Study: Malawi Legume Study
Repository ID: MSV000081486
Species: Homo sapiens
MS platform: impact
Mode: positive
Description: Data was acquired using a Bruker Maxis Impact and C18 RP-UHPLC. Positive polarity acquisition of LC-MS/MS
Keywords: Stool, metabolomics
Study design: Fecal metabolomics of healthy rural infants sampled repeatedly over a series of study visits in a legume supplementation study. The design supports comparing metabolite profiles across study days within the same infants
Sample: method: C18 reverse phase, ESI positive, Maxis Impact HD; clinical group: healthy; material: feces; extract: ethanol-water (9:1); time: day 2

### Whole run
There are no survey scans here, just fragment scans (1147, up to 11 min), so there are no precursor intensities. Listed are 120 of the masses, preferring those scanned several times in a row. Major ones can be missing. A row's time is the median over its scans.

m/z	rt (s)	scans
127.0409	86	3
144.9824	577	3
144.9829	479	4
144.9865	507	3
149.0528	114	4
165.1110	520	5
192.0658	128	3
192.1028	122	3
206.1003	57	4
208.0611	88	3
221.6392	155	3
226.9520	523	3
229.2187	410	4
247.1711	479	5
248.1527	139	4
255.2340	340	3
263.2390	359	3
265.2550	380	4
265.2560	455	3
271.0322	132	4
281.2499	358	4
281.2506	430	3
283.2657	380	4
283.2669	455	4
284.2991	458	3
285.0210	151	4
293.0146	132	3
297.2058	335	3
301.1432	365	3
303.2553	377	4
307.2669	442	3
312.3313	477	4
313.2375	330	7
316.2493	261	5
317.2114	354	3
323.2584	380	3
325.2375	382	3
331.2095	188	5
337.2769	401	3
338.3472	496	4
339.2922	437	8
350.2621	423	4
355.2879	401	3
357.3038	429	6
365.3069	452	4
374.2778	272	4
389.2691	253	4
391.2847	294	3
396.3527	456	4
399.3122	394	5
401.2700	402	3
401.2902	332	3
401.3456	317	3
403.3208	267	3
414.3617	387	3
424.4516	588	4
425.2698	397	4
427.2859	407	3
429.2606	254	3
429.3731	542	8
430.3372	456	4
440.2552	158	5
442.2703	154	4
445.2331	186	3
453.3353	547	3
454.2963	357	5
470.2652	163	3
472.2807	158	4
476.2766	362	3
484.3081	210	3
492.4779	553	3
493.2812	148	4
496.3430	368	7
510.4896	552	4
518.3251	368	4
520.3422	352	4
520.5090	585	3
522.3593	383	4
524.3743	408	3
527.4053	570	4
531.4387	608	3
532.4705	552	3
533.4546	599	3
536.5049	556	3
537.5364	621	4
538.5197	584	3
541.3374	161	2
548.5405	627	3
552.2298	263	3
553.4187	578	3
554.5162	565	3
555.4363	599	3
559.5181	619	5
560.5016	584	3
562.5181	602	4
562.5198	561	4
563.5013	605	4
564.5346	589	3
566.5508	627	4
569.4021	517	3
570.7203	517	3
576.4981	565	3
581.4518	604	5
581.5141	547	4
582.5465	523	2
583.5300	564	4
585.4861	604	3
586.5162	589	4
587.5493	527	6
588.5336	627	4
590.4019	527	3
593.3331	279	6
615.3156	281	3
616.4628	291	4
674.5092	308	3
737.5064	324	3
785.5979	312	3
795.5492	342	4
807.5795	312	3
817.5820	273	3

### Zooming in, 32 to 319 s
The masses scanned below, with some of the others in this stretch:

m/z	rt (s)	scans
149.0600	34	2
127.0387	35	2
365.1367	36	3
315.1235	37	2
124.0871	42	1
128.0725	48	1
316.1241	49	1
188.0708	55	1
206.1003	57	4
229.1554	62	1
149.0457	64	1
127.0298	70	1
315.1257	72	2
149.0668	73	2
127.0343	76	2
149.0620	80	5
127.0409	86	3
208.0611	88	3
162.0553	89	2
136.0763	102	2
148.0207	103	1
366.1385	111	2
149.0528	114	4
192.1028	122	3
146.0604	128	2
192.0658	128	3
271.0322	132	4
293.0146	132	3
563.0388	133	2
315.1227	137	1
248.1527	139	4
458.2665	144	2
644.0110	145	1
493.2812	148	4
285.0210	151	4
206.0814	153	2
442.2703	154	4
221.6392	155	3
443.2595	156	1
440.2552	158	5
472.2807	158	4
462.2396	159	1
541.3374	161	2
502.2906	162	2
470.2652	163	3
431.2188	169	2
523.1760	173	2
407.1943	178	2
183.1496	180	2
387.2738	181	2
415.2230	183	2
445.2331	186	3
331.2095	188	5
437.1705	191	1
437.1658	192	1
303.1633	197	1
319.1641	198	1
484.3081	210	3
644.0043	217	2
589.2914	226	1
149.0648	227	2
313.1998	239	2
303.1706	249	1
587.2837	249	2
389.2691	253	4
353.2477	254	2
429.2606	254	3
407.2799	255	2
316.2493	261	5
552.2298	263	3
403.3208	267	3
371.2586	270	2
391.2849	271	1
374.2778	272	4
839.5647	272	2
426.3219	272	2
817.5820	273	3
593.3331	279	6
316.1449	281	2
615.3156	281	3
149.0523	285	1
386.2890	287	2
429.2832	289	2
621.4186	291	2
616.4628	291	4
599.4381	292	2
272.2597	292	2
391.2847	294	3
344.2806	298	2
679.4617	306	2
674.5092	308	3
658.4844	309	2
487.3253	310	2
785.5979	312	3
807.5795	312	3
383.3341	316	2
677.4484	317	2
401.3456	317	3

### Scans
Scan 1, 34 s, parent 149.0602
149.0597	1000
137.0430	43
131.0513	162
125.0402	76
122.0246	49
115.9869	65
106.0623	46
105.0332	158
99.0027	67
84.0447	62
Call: C9H9O2+; most likely C9H8O2 as [M+H]+. No structure assigned.

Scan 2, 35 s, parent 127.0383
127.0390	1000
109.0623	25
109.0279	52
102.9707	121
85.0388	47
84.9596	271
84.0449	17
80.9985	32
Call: Reads as inorganic or metal-containing ion. Confidence 0.80.

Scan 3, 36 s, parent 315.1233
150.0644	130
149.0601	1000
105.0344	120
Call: [M+H]+ of C18H18O5, probably Diethylene glycol dibenzoate, O=C(OCCOCCOC(=O)c1ccccc1)c1ccccc1. A better scan would help confirm this. Confidence 0.87.
Chance of each structure for C18H18O5 [M+H]+:
Diethylene glycol dibenzoate, O=C(OCCOCCOC(=O)c1ccccc1)c1ccccc1: 0.87
none of these: 0.13
Peak formulas, by exact mass:
149.0601 = C9H9O2+
105.0344 = C7H5O+ benzoyl

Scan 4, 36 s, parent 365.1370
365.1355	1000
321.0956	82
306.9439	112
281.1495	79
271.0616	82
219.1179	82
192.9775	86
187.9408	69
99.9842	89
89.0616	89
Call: Ion formula probably C20H22NaO5+. Another ion of the same compound would help confirm this.

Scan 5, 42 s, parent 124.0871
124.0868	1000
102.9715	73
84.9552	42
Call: Ion formula probably C6H10N3+. A better scan would help confirm this.

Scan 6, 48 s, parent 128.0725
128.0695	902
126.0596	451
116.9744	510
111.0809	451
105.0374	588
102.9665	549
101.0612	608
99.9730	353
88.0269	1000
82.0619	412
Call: Ion formula probably C6H10NO2+. A better scan would help confirm this.

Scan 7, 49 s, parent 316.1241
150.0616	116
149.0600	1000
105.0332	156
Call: Ion formula probably C18H19O5+. What was isolated is the M+1 isotope of that ion. Confidence 0.59.

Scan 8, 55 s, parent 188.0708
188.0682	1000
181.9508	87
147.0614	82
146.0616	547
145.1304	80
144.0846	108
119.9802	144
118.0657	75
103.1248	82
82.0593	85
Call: Precursor loses C2H2O to 146.0616. Formula candidates: C11H10NO2+ 0.24. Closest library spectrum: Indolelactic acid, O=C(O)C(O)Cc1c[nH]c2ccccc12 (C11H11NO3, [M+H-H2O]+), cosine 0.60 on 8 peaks; too weak to name it.

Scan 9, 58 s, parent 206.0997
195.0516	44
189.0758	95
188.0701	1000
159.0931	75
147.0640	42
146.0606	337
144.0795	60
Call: Ion formula probably C15H12N+. Possibly formed in the source. Some main peaks are unassigned, so the spectrum may be mixed.

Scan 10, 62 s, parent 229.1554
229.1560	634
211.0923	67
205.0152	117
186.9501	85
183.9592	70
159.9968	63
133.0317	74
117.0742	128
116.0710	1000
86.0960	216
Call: C11H21N2O3+; most likely C11H20N2O3 as [M+H]+. No structure assigned. Confidence 0.80. Class: Carboxylic acids and derivatives.
Peak formulas, by exact mass:
229.1560 = C11H21N2O3+ (precursor)
116.0710 = C5H10NO2+
86.0960 = C5H12N+

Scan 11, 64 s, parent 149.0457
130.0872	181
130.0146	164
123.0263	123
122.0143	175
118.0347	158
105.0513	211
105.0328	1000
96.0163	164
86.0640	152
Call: Ion formula probably C6H5N4O+. A better scan would help confirm this.

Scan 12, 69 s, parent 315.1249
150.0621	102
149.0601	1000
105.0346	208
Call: C18H19O5+; most likely C18H18O5 as [M+H]+. No structure assigned. A better scan would help confirm this. Confidence 0.71.
Chance of each structure for C18H18O5 [M+H]+:
Diethylene glycol dibenzoate, O=C(OCCOCCOC(=O)c1ccccc1)c1ccccc1: 0.19
none of these: 0.81
Peak formulas, by exact mass:
149.0601 = C9H9O2+
105.0346 = C7H5O+

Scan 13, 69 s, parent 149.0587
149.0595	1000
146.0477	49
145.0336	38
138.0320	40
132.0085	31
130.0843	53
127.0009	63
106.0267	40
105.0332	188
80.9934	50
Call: The ion is C9H9O2+. A better scan would help confirm this.

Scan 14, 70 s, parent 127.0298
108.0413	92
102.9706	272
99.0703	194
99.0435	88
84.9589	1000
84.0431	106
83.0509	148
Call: Reads as inorganic or metal-containing ion. Confidence 0.80.

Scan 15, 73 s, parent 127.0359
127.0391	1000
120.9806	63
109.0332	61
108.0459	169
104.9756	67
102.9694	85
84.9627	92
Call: Reads as inorganic or metal-containing ion. A better scan would help confirm this. Confidence 0.76.

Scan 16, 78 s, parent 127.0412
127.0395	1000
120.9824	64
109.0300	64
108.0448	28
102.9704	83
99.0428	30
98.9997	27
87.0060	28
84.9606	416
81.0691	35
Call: Ion formula probably C6H7O3+. A better scan would help confirm this.

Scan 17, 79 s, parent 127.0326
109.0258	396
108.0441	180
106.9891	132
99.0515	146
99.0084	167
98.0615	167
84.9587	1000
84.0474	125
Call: Reads as inorganic or metal-containing ion. A better scan would help confirm this. Confidence 0.75.

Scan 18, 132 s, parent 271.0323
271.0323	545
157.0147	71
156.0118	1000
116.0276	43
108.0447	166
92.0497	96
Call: [M+H]+ of sulfamethizole (C9H10N4O2S2); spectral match. Cc1nnc(NS(=O)(=O)c2ccc(N)cc2)s1. (Benzenoids > Benzene and substituted derivatives).
Peak formulas, by exact mass:
271.0323 = C9H11N4O2S2+ (precursor)
156.0118 = C6H6NO2S+
116.0276 = C3H6N3S+
108.0447 = C6H6NO+
92.0497 = C6H6N+

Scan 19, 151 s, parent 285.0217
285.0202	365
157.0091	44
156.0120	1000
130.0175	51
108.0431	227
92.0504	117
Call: [M+H]+ of C10H9ClN4O2S. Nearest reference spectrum Sulfachloropyridazine, Nc1ccc(S(=O)(=O)Nc2ccc(Cl)nn2)cc1; the fit is partial, so an isomer is as likely. Class: Benzenoids > Benzene and substituted derivatives.
Peak formulas, by exact mass:
285.0202 = C10H10ClN4O2S+ (precursor)
156.0120 = C6H6NO2S+
130.0175 = C4H5ClN3+
92.0504 = C6H6N+

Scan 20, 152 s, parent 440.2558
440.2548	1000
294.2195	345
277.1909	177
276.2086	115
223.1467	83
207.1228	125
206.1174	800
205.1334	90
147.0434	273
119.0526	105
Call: C25H34N3O4+; most likely C25H33N3O4 as [M+H]+. No structure assigned. Confidence 0.91. Class: Cinnamic acids and derivatives.
Chance of each structure for C25H33N3O4 [M+H]+:
NCCCCN(CCCNC(=O)CCc1ccc(O)cc1)C(=O)C=Cc1ccc(O)cc1 (in silico): 0.13
O=C(C=Cc1ccc(O)cc1)NCCCCNCCCNC(=O)CCc1ccc(O)cc1 (in silico): 0.09
none of these: 0.78
Peak formulas, by exact mass:
440.2548 = C25H34N3O4+ (precursor)
294.2195 = C16H28N3O2+
277.1909 = C16H25N2O2+
276.2086 = C16H26N3O+
223.1467 = C12H19N2O2+
205.1334 = C12H17N2O+

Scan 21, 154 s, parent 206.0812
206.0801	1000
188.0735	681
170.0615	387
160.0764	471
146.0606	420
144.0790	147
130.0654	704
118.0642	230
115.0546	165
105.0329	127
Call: Neutral formula C11H11NO3 ([M+H]+); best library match Indolelactic acid, SMILES OC(=O)C(O)Cc1c[nH]c2ccccc12. (Organoheterocyclic compounds / Indoles and derivatives).
Peak formulas, by exact mass:
188.0735 = C11H10NO2+
170.0615 = C11H8NO+
160.0764 = C10H10NO+
146.0606 = C9H8NO+
130.0654 = C9H8N+ indolylmethyl (quinolinium)
115.0546 = C9H7+

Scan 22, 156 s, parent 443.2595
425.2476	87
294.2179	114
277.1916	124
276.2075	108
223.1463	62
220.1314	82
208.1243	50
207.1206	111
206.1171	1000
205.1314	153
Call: Formula candidates: C25H35N2O5+ 0.15; C22H39N2O5S+ 0.13.

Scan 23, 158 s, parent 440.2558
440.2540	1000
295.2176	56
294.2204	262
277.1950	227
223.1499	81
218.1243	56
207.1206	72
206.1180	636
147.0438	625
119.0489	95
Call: C25H34N3O4+; most likely C25H33N3O4 as [M+H]+. No structure assigned. Confidence 0.96. Class: Cinnamic acids and derivatives.
Chance of each structure for C25H33N3O4 [M+H]+:
NCCCCN(CCCNC(=O)CCc1ccc(O)cc1)C(=O)C=Cc1ccc(O)cc1 (in silico): 0.13
O=C(C=Cc1ccc(O)cc1)NCCCCNCCCNC(=O)CCc1ccc(O)cc1 (in silico): 0.09
none of these: 0.78
Peak formulas, by exact mass:
440.2540 = C25H34N3O4+ (precursor)
295.2176 = C20H27N2+
294.2204 = C16H28N3O2+
223.1499 = C17H19+
206.1180 = C12H16NO2+

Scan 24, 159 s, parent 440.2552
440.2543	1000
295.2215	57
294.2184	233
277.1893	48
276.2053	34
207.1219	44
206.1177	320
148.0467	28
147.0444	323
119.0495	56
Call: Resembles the [M+H]+ spectrum of Dicoumaroyl Spermidine (O=C(C=Cc1ccc(O)cc1)NCCCCNCCCNC(=O)C=Cc1ccc(O)cc1, m/z 438.2387); the precursor differs by +H2. So [M+H]+ of C25H33N3O4. Reads as two more hydrogens (a reduced form). The link is tentative.
Peak formulas, by exact mass:
440.2543 = C25H34N3O4+ (precursor)
294.2184 = C16H28N3O2+
206.1177 = C12H16NO2+
147.0444 = C9H7O2+
119.0495 = C8H7O+

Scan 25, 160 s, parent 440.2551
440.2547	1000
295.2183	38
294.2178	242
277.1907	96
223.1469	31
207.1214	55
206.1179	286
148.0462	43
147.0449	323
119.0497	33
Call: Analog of Dicoumaroyl Spermidine (O=C(C=Cc1ccc(O)cc1)NCCCCNCCCNC(=O)C=Cc1ccc(O)cc1); mass difference +2.0157, +H2. That gives C25H33N3O4 ([M+H]+). Most simply two more hydrogens (a reduced form), position undetermined. The formula is firmer than the structure.
Peak formulas, by exact mass:
440.2547 = C25H34N3O4+ (precursor)
294.2178 = C16H28N3O2+
277.1907 = C16H25N2O2+
223.1469 = C12H19N2O2+
206.1179 = C12H16NO2+
147.0449 = C9H7O2+
119.0497 = C8H7O+

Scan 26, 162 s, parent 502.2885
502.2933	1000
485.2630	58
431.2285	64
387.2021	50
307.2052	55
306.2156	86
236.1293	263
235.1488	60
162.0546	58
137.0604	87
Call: Ion formula probably C27H40N3O6+. A better scan would help confirm this.

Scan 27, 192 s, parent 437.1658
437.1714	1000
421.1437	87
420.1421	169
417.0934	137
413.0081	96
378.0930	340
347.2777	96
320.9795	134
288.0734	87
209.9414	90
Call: Precursor loses NH3 to 420.1421, C3H9N to 378.0930.

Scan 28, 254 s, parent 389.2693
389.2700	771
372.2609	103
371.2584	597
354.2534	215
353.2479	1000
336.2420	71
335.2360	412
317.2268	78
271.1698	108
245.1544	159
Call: The ion is C24H37O4+. Confidence 1.00. Class: Steroids and steroid derivatives.
Peak formulas, by exact mass:
389.2700 = C24H37O4+ (precursor)
371.2584 = C24H35O3+
353.2479 = C24H33O2+
335.2360 = C24H31O+
317.2268 = C24H29+
271.1698 = C18H23O2+
245.1544 = C16H21O2+

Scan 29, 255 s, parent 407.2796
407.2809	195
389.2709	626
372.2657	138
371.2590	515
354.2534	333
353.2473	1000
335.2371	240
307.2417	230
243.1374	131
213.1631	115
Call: [M+H]+ of C24H38O5; best candidate, uncertain: 3-alpha-7-beta-12-keto, CC(CCC(=O)O)C1CCC2C3C(O)CC4CC(O)CCC4(C)C3CC(=O)C12C. Confidence 0.56. Class: Steroids and steroid derivatives.
Chance of each structure for C24H38O5 [M+H]+:
3-alpha-7-beta-12-keto, CC(CCC(=O)O)C1CCC2C3C(O)CC4CC(O)CCC4(C)C3CC(=O)C12C: 0.56
3alpha,12beta-Dihydroxy-11-oxo-5beta-cholan-24-oic Acid, CC(CCC(=O)O)C1CCC2C3CCC4CC(O)CCC4(C)C3C(=O)C(O)C12C: 0.05
CC(CCC(=O)O)C1CC(=O)C2C3CCC4CC(O)CCC4(C)C3CC(O)C12C: 0.04
none of these: 0.35
Peak formulas, by exact mass:
407.2809 = C24H39O5+ (precursor)
389.2709 = C24H37O4+
371.2590 = C24H35O3+
353.2473 = C24H33O2+
335.2371 = C24H31O+
307.2417 = C23H31+
213.1631 = C16H21+

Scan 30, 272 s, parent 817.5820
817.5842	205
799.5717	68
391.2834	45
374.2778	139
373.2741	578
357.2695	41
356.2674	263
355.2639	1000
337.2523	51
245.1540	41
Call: Ion formula probably C48H81O10+. Confidence 0.72.
Peak formulas, by exact mass:
817.5842 = C48H81O10+ (precursor)
799.5717 = C48H79O9+
391.2834 = C24H39O4+
373.2741 = C24H37O3+
355.2639 = C24H35O2+
337.2523 = C24H33O+
245.1540 = C16H21O2+

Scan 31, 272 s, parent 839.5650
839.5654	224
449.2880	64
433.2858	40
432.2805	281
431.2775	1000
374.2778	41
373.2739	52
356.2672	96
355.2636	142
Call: The ion is C48H80NaO10+. Confidence 1.00. Class: Steroids and steroid derivatives.

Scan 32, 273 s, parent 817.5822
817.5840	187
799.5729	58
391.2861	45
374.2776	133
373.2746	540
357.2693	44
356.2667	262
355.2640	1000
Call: Ion formula probably C48H81O10+. Confidence 0.72.
Peak formulas, by exact mass:
817.5840 = C48H81O10+ (precursor)
799.5729 = C48H79O9+
391.2861 = C24H39O4+
373.2746 = C24H37O3+
355.2640 = C24H35O2+

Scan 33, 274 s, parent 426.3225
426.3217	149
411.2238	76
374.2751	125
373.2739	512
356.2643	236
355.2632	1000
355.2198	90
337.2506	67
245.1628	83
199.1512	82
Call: The ion is C24H44NO5+. Confidence 1.00. Class: Steroids and steroid derivatives.
Peak formulas, by exact mass:
426.3217 = C24H44NO5+ (precursor)
373.2739 = C24H37O3+
355.2632 = C24H35O2+
199.1512 = C15H19+

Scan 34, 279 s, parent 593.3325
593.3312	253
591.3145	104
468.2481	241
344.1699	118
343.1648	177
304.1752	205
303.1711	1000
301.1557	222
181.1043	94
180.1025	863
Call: C33H45N4O6+; most likely C33H44N4O6 as [M+H]+. No structure assigned. Confidence 0.99. Class: Tetrapyrroles and derivatives.
Chance of each structure for C33H44N4O6 [M+H]+:
Urobilinogen, CCC1=C(C)C(Cc2[nH]c(Cc3[nH]c(CC4NC(=O)C(C)=C4CC)c(C)c3CCC(=O)O)c(CCC(=O)O)c2C)NC1=O: 0.47
CCC1=C(C)C(Cc2[nH]c(Cc3[nH]c(CC4NC(=O)C(CC)=C4C)c(C)c3CCC(=O)O)c(CCC(=O)O)c2C)NC1=O: 0.14
none of these: 0.39
Peak formulas, by exact mass:
593.3312 = C33H45N4O6+ (precursor)
468.2481 = C26H34N3O5+
344.1699 = C23H22NO2+
180.1025 = C10H14NO2+

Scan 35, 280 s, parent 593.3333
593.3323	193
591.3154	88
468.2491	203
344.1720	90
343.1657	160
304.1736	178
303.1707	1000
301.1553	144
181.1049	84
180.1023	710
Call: C33H45N4O6+; most likely C33H44N4O6 as [M+H]+. No structure assigned. Confidence 0.99. Class: Tetrapyrroles and derivatives.
Chance of each structure for C33H44N4O6 [M+H]+:
Urobilinogen, CCC1=C(C)C(Cc2[nH]c(Cc3[nH]c(CC4NC(=O)C(C)=C4CC)c(C)c3CCC(=O)O)c(CCC(=O)O)c2C)NC1=O: 0.47
CCC1=C(C)C(Cc2[nH]c(Cc3[nH]c(CC4NC(=O)C(CC)=C4C)c(C)c3CCC(=O)O)c(CCC(=O)O)c2C)NC1=O: 0.14
none of these: 0.39
Peak formulas, by exact mass:
593.3323 = C33H45N4O6+ (precursor)
468.2491 = C26H34N3O5+
180.1023 = C10H14NO2+

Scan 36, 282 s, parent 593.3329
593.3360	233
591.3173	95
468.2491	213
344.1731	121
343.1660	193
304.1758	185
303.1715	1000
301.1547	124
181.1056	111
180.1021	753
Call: C33H45N4O6+; most likely C33H44N4O6 as [M+H]+. No structure assigned. Confidence 0.99. Class: Tetrapyrroles and derivatives.
Chance of each structure for C33H44N4O6 [M+H]+:
Urobilinogen, CCC1=C(C)C(Cc2[nH]c(Cc3[nH]c(CC4NC(=O)C(C)=C4CC)c(C)c3CCC(=O)O)c(CCC(=O)O)c2C)NC1=O: 0.47
CCC1=C(C)C(Cc2[nH]c(Cc3[nH]c(CC4NC(=O)C(CC)=C4C)c(C)c3CCC(=O)O)c(CCC(=O)O)c2C)NC1=O: 0.14
none of these: 0.39
Peak formulas, by exact mass:
593.3360 = C33H45N4O6+ (precursor)
468.2491 = C26H34N3O5+

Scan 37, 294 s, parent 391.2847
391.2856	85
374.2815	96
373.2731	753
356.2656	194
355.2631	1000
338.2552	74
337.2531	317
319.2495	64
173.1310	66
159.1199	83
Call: [M+H]+ of C24H38O4. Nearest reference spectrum 3a,7k-chenodeoxy-cholic-acid, CC(CCC(=O)O)C1CCC2C3C(=O)CC4CC(O)CCC4(C)C3CCC12C; the fit is partial, so an isomer is as likely. Compound class: Lipids and lipid-like molecules > Steroids and steroid derivatives.
Peak formulas, by exact mass:
391.2856 = C24H39O4+ (precursor)
373.2731 = C24H37O3+
355.2631 = C24H35O2+
337.2531 = C24H33O+
159.1199 = C12H15+

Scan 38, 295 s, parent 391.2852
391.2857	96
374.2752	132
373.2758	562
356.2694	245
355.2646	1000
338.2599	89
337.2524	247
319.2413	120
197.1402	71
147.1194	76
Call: C24H38O4, [M+H]+: 3a,7k-chenodeoxy-cholic-acid or an isomer (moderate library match). CC(CCC(=O)O)C1CCC2C3C(=O)CC4CC(O)CCC4(C)C3CCC12C. Class: Lipids and lipid-like molecules / Steroids and steroid derivatives.
Peak formulas, by exact mass:
391.2857 = C24H39O4+ (precursor)
373.2758 = C24H37O3+
355.2646 = C24H35O2+
337.2524 = C24H33O+
319.2413 = C24H31+

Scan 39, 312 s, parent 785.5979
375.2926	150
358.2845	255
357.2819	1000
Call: The ion is C48H81O8+. Confidence 1.00. Class: Steroids and steroid derivatives.
Peak formulas, by exact mass:
375.2926 = C24H39O3+
357.2819 = C24H37O2+

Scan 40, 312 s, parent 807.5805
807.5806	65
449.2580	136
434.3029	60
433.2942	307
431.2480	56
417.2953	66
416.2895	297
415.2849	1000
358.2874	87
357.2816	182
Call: The ion is C48H80NaO8+. Confidence 1.00. Class: Steroids and steroid derivatives.

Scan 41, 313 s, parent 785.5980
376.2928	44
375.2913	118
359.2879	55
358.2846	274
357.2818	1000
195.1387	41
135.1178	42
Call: The ion is C48H81O8+. Confidence 1.00. Class: Steroids and steroid derivatives.
Peak formulas, by exact mass:
375.2913 = C24H39O3+
357.2818 = C24H37O2+
195.1387 = C12H19O2+
135.1178 = C10H15+

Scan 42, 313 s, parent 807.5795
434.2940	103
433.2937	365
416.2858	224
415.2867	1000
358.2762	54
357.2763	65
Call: The ion is C48H80NaO8+. Confidence 0.97. Class: Steroids and steroid derivatives.
Peak formulas, by exact mass:
357.2763 = C22H38NaO2+

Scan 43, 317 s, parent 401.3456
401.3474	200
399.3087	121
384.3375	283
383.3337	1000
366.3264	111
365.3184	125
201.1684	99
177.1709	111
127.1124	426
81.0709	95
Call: The ion is C27H45O2+. Confidence 0.97.
Chance of each structure for C27H44O2 [M+H]+:
alfacalcidol, C=C1C(=CC=C2CCCC3(C)C2CCC3C(C)CCCC(C)C)CC(O)CC1O: 0.11
25-epoxycholesterol, CC(CCC1OC1(C)C)C1CCC2C3CC=C4CC(O)CCC4(C)C3CCC12C: 0.06
3beta-hydroxy-5-cholesten-26-al, CC(C=O)CCCC(C)C1CCC2C3CC=C4CC(O)CCC4(C)C3CCC12C: 0.06
none of these: 0.77
Peak formulas, by exact mass:
401.3474 = C27H45O2+ (precursor)
383.3337 = C27H43O+
127.1124 = C8H15O+
81.0709 = C6H9+

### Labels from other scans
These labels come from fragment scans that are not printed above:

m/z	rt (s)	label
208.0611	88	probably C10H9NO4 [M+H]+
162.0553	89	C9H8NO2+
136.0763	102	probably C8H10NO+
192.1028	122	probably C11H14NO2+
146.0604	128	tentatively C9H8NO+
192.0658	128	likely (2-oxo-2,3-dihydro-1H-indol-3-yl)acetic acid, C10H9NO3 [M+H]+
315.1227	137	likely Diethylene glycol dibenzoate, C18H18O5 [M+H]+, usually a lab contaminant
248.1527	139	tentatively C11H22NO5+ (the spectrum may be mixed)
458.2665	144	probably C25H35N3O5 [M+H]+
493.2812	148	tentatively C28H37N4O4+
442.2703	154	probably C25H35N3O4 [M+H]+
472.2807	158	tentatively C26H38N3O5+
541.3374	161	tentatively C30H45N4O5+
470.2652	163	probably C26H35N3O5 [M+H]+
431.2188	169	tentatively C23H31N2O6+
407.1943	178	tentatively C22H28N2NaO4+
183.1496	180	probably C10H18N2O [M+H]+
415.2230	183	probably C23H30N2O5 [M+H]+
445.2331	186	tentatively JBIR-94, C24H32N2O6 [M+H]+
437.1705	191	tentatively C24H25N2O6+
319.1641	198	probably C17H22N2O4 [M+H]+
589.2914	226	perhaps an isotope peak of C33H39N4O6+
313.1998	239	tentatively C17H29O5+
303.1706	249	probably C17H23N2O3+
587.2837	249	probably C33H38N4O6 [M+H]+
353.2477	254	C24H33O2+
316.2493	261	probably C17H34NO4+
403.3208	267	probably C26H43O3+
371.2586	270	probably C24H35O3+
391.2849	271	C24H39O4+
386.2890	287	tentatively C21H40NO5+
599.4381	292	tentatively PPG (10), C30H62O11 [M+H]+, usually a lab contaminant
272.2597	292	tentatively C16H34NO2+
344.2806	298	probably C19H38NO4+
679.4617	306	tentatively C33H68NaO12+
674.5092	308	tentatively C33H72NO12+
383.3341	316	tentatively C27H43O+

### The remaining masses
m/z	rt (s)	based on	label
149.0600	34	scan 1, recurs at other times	probably C9H8O2 [M+H]+ (perhaps background, or a peak's tail)
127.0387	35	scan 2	probably an inorganic or metal-containing ion
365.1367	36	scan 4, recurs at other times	tentatively C20H22NaO5+ (perhaps background, or a peak's tail)
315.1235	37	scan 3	likely Diethylene glycol dibenzoate, C18H18O5 [M+H]+, usually a lab contaminant
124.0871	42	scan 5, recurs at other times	tentatively C6H10N3+ (perhaps background, or a peak's tail)
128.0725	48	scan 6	tentatively C6H10NO2+
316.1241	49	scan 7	perhaps an isotope peak of C18H19O5+
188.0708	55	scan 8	unknown
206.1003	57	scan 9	tentatively C15H12N+ (the spectrum may be mixed)
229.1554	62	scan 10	probably C11H20N2O3 [M+H]+
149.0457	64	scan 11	tentatively C6H5N4O+
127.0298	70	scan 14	probably an inorganic or metal-containing ion
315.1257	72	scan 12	probably C18H18O5 [M+H]+
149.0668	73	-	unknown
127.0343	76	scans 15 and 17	probably an inorganic or metal-containing ion
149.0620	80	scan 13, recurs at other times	probably C9H9O2+ (perhaps background, or a peak's tail)
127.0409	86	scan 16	tentatively C6H7O3+
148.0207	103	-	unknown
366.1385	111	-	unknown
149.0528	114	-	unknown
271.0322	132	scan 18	putatively sulfamethizole, C9H10N4O2S2 [M+H]+, often an added standard
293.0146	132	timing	probably [M+Na]+ of the molecule that gives 271.0322 (putatively sulfamethizole), often an added standard
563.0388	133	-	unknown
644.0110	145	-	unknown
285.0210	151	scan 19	tentatively Sulfachloropyridazine or an isomer, C10H9ClN4O2S [M+H]+, often an added standard
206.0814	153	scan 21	putatively Indolelactic acid, C11H11NO3 [M+H]+
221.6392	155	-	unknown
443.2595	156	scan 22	unknown
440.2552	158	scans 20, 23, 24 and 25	probably C25H33N3O4 [M+H]+
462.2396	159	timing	probably [M+Na]+ of the molecule that gives 440.2552 (C25H33N3O4)
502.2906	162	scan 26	tentatively C27H40N3O6+
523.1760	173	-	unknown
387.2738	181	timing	probably [2M+Na]+ of the molecule that gives 183.1496 (C10H18N2O)
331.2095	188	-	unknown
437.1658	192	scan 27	unknown
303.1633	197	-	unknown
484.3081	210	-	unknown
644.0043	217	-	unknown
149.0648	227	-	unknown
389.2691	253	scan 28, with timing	probably [M+H-H2O]+ of the molecule that gives 407.2799 (tentatively 3-alpha-7-beta-12-keto)
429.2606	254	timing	probably [M+Na]+ of the molecule that gives 407.2799 (tentatively 3-alpha-7-beta-12-keto)
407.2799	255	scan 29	tentatively 3-alpha-7-beta-12-keto, C24H38O5 [M+H]+
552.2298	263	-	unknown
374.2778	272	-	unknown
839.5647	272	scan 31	C48H80NaO10+
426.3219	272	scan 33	C24H44NO5+
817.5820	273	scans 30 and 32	tentatively C48H81O10+
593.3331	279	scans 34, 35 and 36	probably C33H44N4O6 [M+H]+
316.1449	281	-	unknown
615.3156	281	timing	probably [M+Na]+ of the molecule that gives 593.3331 (C33H44N4O6)
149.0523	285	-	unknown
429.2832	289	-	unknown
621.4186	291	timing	probably [M+Na]+ of the molecule that gives 599.4381 (tentatively PPG (10)), usually a lab contaminant
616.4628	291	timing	probably [M+NH4]+ of the molecule that gives 599.4381 (tentatively PPG (10)), usually a lab contaminant
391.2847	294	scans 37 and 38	tentatively 3a,7k-chenodeoxy-cholic-acid or an isomer, C24H38O4 [M+H]+
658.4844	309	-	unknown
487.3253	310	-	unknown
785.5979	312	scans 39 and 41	C48H81O8+
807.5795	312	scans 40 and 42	C48H80NaO8+
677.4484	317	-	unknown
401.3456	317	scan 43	C27H45O2+

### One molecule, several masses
- At 132 s, 2 masses probably come from one molecule, putatively sulfamethizole (C9H10N4O2S2), often an added standard: 271.0322 [M+H]+ and 293.0146 [M+Na]+.
- At 158 s, 2 masses probably come from one molecule, C25H33N3O4: 440.2552 [M+H]+ and 462.2396 [M+Na]+.
- At 180 s, 2 masses probably come from one molecule, C10H18N2O: 183.1496 [M+H]+ and 387.2738 [2M+Na]+.
- At 255 s, 3 masses probably come from one molecule, tentatively 3-alpha-7-beta-12-keto (C24H38O5): 407.2799 [M+H]+, 429.2606 [M+Na]+ and 389.2691 [M+H-H2O]+.
- At 279 s, 2 masses probably come from one molecule, C33H44N4O6: 593.3331 [M+H]+ and 615.3156 [M+Na]+.
- At 292 s, 3 masses probably come from one molecule, tentatively PPG (10) (C30H62O11), usually a lab contaminant: 599.4381 [M+H]+, 621.4186 [M+Na]+ and 616.4628 [M+NH4]+.